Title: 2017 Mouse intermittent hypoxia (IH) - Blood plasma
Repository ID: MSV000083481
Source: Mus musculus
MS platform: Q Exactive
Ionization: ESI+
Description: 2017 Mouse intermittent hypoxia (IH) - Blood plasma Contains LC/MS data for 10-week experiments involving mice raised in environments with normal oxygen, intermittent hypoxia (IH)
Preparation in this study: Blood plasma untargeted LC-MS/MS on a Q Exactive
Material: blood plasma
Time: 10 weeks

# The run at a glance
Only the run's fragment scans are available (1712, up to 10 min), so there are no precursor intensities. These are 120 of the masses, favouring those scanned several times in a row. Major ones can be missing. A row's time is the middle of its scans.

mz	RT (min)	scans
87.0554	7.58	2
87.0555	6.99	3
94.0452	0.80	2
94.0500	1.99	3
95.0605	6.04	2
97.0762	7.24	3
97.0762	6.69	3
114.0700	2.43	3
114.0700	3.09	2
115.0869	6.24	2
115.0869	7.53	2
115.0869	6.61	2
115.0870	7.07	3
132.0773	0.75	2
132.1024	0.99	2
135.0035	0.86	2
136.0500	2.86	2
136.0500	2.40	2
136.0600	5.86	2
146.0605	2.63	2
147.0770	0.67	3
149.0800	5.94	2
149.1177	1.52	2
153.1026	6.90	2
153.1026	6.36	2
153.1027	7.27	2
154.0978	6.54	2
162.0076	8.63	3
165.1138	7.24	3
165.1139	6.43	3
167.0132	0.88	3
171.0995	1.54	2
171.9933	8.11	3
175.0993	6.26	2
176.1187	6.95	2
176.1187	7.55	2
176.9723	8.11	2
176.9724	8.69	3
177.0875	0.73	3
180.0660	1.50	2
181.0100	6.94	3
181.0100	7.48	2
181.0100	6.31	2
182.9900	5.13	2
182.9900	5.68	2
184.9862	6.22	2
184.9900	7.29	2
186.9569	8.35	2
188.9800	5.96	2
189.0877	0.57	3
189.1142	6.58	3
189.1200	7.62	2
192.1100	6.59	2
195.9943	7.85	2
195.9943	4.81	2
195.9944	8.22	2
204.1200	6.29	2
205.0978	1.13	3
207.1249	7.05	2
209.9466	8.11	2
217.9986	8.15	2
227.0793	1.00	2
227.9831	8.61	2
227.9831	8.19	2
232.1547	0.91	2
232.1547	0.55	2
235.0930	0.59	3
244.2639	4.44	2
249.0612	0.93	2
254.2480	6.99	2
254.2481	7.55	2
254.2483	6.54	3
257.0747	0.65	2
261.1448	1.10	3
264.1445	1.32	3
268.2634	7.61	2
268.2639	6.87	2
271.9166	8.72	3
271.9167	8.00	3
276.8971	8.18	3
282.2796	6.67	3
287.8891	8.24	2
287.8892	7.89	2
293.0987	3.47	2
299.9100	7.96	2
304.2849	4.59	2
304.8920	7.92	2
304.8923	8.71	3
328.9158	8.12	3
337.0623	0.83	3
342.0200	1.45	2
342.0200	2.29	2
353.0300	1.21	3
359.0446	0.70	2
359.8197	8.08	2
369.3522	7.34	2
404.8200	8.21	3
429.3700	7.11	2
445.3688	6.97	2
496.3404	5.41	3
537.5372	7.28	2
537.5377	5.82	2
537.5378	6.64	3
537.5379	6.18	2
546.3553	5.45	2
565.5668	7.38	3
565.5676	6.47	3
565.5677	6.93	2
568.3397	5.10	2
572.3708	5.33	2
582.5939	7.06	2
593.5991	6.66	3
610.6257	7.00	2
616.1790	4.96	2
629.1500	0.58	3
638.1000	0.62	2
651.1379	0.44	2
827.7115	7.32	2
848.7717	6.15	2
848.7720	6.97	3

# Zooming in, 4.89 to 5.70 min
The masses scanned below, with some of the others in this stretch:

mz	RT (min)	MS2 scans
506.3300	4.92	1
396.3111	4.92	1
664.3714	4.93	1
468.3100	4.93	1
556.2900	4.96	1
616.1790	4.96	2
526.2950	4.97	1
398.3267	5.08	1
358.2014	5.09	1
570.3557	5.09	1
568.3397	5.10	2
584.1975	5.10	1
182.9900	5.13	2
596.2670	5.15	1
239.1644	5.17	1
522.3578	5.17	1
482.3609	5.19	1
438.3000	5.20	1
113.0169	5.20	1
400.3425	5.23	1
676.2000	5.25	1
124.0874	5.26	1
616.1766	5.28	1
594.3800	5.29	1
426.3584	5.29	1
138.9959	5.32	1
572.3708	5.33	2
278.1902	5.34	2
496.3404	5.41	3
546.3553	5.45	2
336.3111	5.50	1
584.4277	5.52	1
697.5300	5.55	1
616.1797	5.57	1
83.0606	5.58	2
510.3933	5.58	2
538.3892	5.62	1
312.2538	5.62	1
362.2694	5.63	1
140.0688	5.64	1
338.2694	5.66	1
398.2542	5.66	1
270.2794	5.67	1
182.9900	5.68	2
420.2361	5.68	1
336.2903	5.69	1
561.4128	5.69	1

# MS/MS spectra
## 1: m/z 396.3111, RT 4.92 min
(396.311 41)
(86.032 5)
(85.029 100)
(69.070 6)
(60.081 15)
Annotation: Composition C23H42NO4+; not identified further. Estimated probability 1.00. Likely class: Fatty Acyls.
Fragment ions:
396.311 precursor
85.029 C4H5O2+
69.070 C5H9+
60.081 C3H10N+

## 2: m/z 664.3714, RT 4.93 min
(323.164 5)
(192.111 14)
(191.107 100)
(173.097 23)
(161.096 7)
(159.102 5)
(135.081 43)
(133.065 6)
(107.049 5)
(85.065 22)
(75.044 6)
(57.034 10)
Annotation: Best ion formula, uncertain: C35H54NO11+. Estimated probability 0.54.
Ranked candidates for C35H50O11 [M+NH4]+:
C=C(C)C=CC(O)C(C)(O)C1C(O)CC2(C)C3CCc4c(cc(OC5OC(CO)C(O)C(O)C5O)c(O)c4C)C3(C)C(=O)CC12C (23%)
C=C(C)CCC(=O)C(C)(O)C1C(O)CC2(C)C3CCc4c(cc(OC5OC(CO)C(O)C(O)C5O)c(O)c4C)C3(C)C(=O)CC12C (4%)
not listed (73%)
Fragment ions:
323.164 C21H23O3+
191.107 C12H15O2+
173.097 C12H13O+
161.096 C11H13O+
159.102 C8H15O3+
135.081 C9H11O+
133.065 C9H9O+
107.049 C7H7O+
85.065 C5H9O+
75.044 C3H7O2+
57.034 C3H5O+

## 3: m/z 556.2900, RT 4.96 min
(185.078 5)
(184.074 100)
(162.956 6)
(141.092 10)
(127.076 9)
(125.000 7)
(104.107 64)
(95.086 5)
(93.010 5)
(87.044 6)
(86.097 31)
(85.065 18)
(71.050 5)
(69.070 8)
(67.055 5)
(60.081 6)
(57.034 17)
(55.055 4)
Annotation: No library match. Formula: undetermined. By mass alone: 141.092 C8H13O2+, 127.076 C7H11O2+, 104.107 C5H14NO+, 95.086 C7H11+, 87.044 C4H7O2+, 86.097 C5H12N+, 85.065 C5H9O+, 71.050 C4H7O+, 69.070 C5H9+, 67.055 C5H7+, 60.081 C3H10N+, 57.034 C3H5O+. Commonly read as 104.107 (choline), though other structures fit.

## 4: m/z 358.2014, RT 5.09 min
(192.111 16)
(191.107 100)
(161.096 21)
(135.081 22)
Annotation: Likely Bisphenol A diglycidyl ether, CC(C)(c1ccc(OCC2CO2)cc1)c1ccc(OCC2CO2)cc1 (C21H24O4, [M+NH4]+). Estimated probability 0.90. Likely class: Benzene and substituted derivatives.
Ranked candidates for C21H24O4 [M+NH4]+:
Bisphenol A diglycidyl ether, CC(C)(c1ccc(OCC2CO2)cc1)c1ccc(OCC2CO2)cc1 (90%)
not listed (10%)
Fragment ions:
191.107 C12H15O2+
161.096 C11H13O+
135.081 C9H11O+

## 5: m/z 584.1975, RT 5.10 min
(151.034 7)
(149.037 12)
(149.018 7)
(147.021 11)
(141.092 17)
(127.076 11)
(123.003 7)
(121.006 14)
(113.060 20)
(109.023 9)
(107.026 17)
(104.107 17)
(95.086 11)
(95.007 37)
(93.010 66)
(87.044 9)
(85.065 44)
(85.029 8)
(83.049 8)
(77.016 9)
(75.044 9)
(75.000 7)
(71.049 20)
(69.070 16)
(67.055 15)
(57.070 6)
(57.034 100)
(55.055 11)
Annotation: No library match. Formula: undetermined. By mass alone: 141.092 C8H13O2+, 127.076 C7H11O2+, 113.060 C6H9O2+, 104.107 C5H14NO+, 95.086 C7H11+, 87.044 C4H7O2+, 85.065 C5H9O+, 85.029 C4H5O2+, 83.049 C5H7O+, 75.044 C3H7O2+, 71.049 C4H7O+, 69.070 C5H9+, 67.055 C5H7+, 57.070 C4H9+, 57.034 C3H5O+, 55.055 C4H7+. Commonly read as 104.107 (choline), though other structures fit.

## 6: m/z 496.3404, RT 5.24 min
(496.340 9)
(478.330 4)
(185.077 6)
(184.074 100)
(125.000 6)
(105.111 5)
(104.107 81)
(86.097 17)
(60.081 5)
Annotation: [M+H]+ of LPC 16:0, C24H50NO7P (rule-based lipid annotation).
Fragment ions:
496.340 precursor
478.330 C24H49NO6P+ (loss of H2O)
184.074 C5H15NO4P+
125.000 C2H6O4P+
104.107 C5H14NO+
86.097 C5H12N+
60.081 C3H10N+

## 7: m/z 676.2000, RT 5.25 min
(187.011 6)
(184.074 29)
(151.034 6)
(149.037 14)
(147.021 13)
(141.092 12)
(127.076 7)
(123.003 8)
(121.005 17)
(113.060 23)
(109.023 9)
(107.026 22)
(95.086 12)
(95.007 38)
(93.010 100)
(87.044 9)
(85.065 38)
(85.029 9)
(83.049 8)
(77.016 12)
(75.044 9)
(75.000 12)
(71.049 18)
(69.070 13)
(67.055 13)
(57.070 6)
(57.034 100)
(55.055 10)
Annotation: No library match. Formula candidates: C28H39NO16P+ 0.09. By mass alone: 141.092 C8H13O2+, 127.076 C7H11O2+, 113.060 C6H9O2+, 95.086 C7H11+, 87.044 C4H7O2+, 85.065 C5H9O+, 85.029 C4H5O2+, 83.049 C5H7O+, 75.044 C3H7O2+, 71.049 C4H7O+, 69.070 C5H9+, 67.055 C5H7+, 57.070 C4H9+, 57.034 C3H5O+, 55.055 C4H7+.

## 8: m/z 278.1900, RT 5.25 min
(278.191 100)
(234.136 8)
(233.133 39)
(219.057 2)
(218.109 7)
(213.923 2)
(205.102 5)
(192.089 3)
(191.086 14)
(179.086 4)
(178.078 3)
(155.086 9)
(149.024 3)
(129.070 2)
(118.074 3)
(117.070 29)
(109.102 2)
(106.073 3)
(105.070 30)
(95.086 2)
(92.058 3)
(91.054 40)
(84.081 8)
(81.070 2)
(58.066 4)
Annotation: [M+H]+ of Amitriptyline (C20H23N); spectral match. CN(C)CCC=C1c2ccccc2CCc2ccccc21. Belongs to Dibenzocycloheptenes.
Fragment ions:
278.191 precursor
233.133 C18H17+ (loss of C2H7N)
218.109 C17H14+•
205.102 C16H13+ (loss of C4H11N)
191.086 C15H11+ (loss of C5H13N)
179.086 C14H11+ (loss of C6H13N)
155.086 C12H11+
129.070 C10H9+
117.070 C9H9+
105.070 C8H9+
91.054 C7H7+ benzyl/tropylium
84.081 C5H10N+
58.066 C3H8N+ dimethyliminium

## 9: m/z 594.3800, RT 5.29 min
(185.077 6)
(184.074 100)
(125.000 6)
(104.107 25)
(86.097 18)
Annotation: Tentatively the lipid PC 21:1;O (C29H56NO9P, [M+H]+). Estimated probability 0.53.
Fragment ions:
184.074 C5H15NO4P+
125.000 C2H6O4P+
104.107 C5H14NO+
86.097 C5H12N+

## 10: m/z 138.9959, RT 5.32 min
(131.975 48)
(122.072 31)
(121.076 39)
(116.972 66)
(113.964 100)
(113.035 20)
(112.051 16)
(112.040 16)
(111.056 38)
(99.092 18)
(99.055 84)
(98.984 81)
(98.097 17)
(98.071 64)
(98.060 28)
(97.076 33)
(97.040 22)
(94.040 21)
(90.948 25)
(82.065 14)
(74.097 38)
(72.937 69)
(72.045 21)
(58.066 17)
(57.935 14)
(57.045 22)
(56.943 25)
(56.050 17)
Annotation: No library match. Formula: undetermined.

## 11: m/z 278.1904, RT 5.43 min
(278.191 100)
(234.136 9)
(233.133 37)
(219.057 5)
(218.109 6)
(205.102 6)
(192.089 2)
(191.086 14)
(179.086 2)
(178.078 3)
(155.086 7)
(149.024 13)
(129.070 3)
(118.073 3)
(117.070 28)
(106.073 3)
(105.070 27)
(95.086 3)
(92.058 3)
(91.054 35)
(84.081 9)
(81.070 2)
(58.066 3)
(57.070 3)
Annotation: Composition C20H24N+; not identified further. Estimated probability 1.00. Likely class: Dibenzocycloheptenes.
Fragment ions:
278.191 precursor
233.133 C18H17+ (loss of C2H7N)
218.109 C17H14+•
205.102 C16H13+ (loss of C4H11N)
191.086 C15H11+ (loss of C5H13N)
179.086 C14H11+ (loss of C6H13N)
155.086 C12H11+
129.070 C10H9+
117.070 C9H9+
105.070 C8H9+
95.086 C7H11+
91.054 C7H7+
84.081 C5H10N+
81.070 C6H9+
58.066 C3H8N+
57.070 C4H9+

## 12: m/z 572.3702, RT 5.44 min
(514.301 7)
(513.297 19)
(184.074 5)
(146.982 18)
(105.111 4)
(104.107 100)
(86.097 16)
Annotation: C28H56NNaO7P+; most likely C28H56NO7P as [M+Na]+. No structure assigned. Estimated probability 0.99. Likely class: Glycerophospholipids.
Fragment ions:
513.297 C25H47NaO7P+ (loss of C3H9N)
146.982 C2H5NaO4P+
104.107 C5H14NO+
86.097 C5H12N+

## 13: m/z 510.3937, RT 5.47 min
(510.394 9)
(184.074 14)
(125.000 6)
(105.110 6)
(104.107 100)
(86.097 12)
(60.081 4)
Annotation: [M+H]+ of LPC O-18:0, C26H56NO6P; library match, given at the level the spectrum supports. Belongs to ether lysophosphatidylcholine.
Fragment ions:
510.394 precursor
184.074 C5H15NO4P+
125.000 C2H6O4P+
104.107 C5H14NO+
86.097 C5H12N+
60.081 C3H10N+

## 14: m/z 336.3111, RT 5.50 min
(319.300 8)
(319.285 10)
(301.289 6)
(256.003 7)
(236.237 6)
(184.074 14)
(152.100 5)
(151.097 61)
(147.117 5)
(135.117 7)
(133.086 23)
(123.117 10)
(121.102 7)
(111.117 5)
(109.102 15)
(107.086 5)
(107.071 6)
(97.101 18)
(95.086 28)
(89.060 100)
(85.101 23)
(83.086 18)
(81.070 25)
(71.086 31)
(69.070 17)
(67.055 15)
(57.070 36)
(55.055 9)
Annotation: [M+NH4]+ of C18H38O4; probably Triethylene Glycol Monododecyl Ether, CCCCCCCCCCCCOCCOCCOCCO or a near isomer. Estimated probability 0.75. Likely class: Organooxygen compounds.
Fragment ions:
319.285 C18H39O4+ (loss of NH3)
236.237 C16H30N+
151.097 C6H15O4+
147.117 C11H15+
135.117 C10H15+
123.117 C9H15+
121.102 C9H13+
111.117 C8H15+
109.102 C8H13+
107.086 C8H11+
107.071 C4H11O3+
97.101 C7H13+
95.086 C7H11+
85.101 C6H13+
83.086 C6H11+
81.070 C6H9+
71.086 C5H11+
69.070 C5H9+
67.055 C5H7+
57.070 C4H9+
55.055 C4H7+

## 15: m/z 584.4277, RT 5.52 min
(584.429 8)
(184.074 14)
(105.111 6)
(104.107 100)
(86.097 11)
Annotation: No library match. Formula candidates: C29H63NO8P+ 0.19. By mass alone: 104.107 C5H14NO+, 86.097 C5H12N+. Commonly read as 104.107 (choline), though other structures fit.

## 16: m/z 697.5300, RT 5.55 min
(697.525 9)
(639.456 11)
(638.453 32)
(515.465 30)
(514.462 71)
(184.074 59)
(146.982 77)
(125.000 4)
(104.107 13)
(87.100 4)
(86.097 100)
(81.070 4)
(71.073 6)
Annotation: C37H75N2NaO6P+; most likely C37H75N2O6P as [M+Na]+. No structure assigned. Estimated probability 0.88.
Fragment ions:
697.525 precursor
638.453 C34H66NNaO6P+ (loss of C3H9N)
146.982 C2H5NaO4P+
104.107 C5H14NO+
86.097 C5H12N+
81.070 C6H9+

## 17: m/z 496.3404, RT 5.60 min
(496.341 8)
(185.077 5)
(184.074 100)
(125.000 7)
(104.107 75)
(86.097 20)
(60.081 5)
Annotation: Lipid: LPC 16:0 (C24H50NO7P, [M+H]+).
Fragment ions:
496.341 precursor
184.074 C5H15NO4P+
125.000 C2H6O4P+
104.107 C5H14NO+
86.097 C5H12N+
60.081 C3H10N+

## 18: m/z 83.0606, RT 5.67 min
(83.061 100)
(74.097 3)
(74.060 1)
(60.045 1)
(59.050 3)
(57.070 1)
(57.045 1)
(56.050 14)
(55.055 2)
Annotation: C4H7N2+; most likely C4H6N2 as [M+H]+. No structure assigned. Estimated probability 0.98. Likely class: Azoles.
Ranked candidates for C4H6N2 [M+H]+:
Fomepizole, Cc1cn[nH]c1 (37%)
4-methylimidazole, Cc1cnc[nH]1 (6%)
not listed (57%)
Fragment ions:
83.061 precursor
57.045 C2H5N2+ (loss of C2H2)
56.050 C3H6N+ (loss of HCN)

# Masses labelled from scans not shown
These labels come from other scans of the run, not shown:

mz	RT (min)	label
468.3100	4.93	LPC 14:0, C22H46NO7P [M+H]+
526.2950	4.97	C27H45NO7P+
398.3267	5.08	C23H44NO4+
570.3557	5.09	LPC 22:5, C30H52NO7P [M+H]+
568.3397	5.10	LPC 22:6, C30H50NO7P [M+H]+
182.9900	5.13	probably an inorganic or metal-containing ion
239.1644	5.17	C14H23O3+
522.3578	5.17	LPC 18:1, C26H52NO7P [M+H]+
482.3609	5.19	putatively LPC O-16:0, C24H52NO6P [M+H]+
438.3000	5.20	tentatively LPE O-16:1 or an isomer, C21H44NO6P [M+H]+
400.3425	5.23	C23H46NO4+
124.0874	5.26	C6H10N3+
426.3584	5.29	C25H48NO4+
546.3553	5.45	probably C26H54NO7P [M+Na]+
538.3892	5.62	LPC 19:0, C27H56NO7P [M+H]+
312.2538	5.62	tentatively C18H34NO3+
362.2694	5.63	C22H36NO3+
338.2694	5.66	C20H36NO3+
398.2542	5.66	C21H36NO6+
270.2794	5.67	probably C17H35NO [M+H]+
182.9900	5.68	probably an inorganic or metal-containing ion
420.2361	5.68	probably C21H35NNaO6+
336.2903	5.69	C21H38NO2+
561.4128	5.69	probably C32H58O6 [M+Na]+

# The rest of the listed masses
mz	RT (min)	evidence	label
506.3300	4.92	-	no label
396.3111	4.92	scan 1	C23H42NO4+
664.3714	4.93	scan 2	tentatively C35H54NO11+
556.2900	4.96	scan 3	no label
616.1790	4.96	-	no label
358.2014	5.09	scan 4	likely Bisphenol A diglycidyl ether, C21H24O4 [M+NH4]+, usually a lab contaminant
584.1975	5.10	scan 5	no label
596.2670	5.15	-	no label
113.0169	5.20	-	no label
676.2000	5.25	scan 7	no label
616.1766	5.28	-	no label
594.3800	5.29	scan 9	tentatively PC 21:1;O, C29H56NO9P [M+H]+
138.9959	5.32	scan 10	no label
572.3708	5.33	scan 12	probably C28H56NO7P [M+Na]+
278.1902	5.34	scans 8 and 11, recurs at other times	putatively Amitriptyline, C20H23N [M+H]+ (perhaps background, or a peak's tail)
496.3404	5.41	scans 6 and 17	LPC 16:0, C24H50NO7P [M+H]+
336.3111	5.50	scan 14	likely Triethylene Glycol Monododecyl Ether or an isomer, C18H38O4 [M+NH4]+, usually a lab contaminant
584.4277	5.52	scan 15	no label
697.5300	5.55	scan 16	probably C37H75N2O6P [M+Na]+
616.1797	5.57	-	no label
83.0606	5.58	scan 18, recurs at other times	probably C4H6N2 [M+H]+ (perhaps background, or a peak's tail)
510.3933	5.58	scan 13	putatively LPC O-18:0, C26H56NO6P [M+H]+
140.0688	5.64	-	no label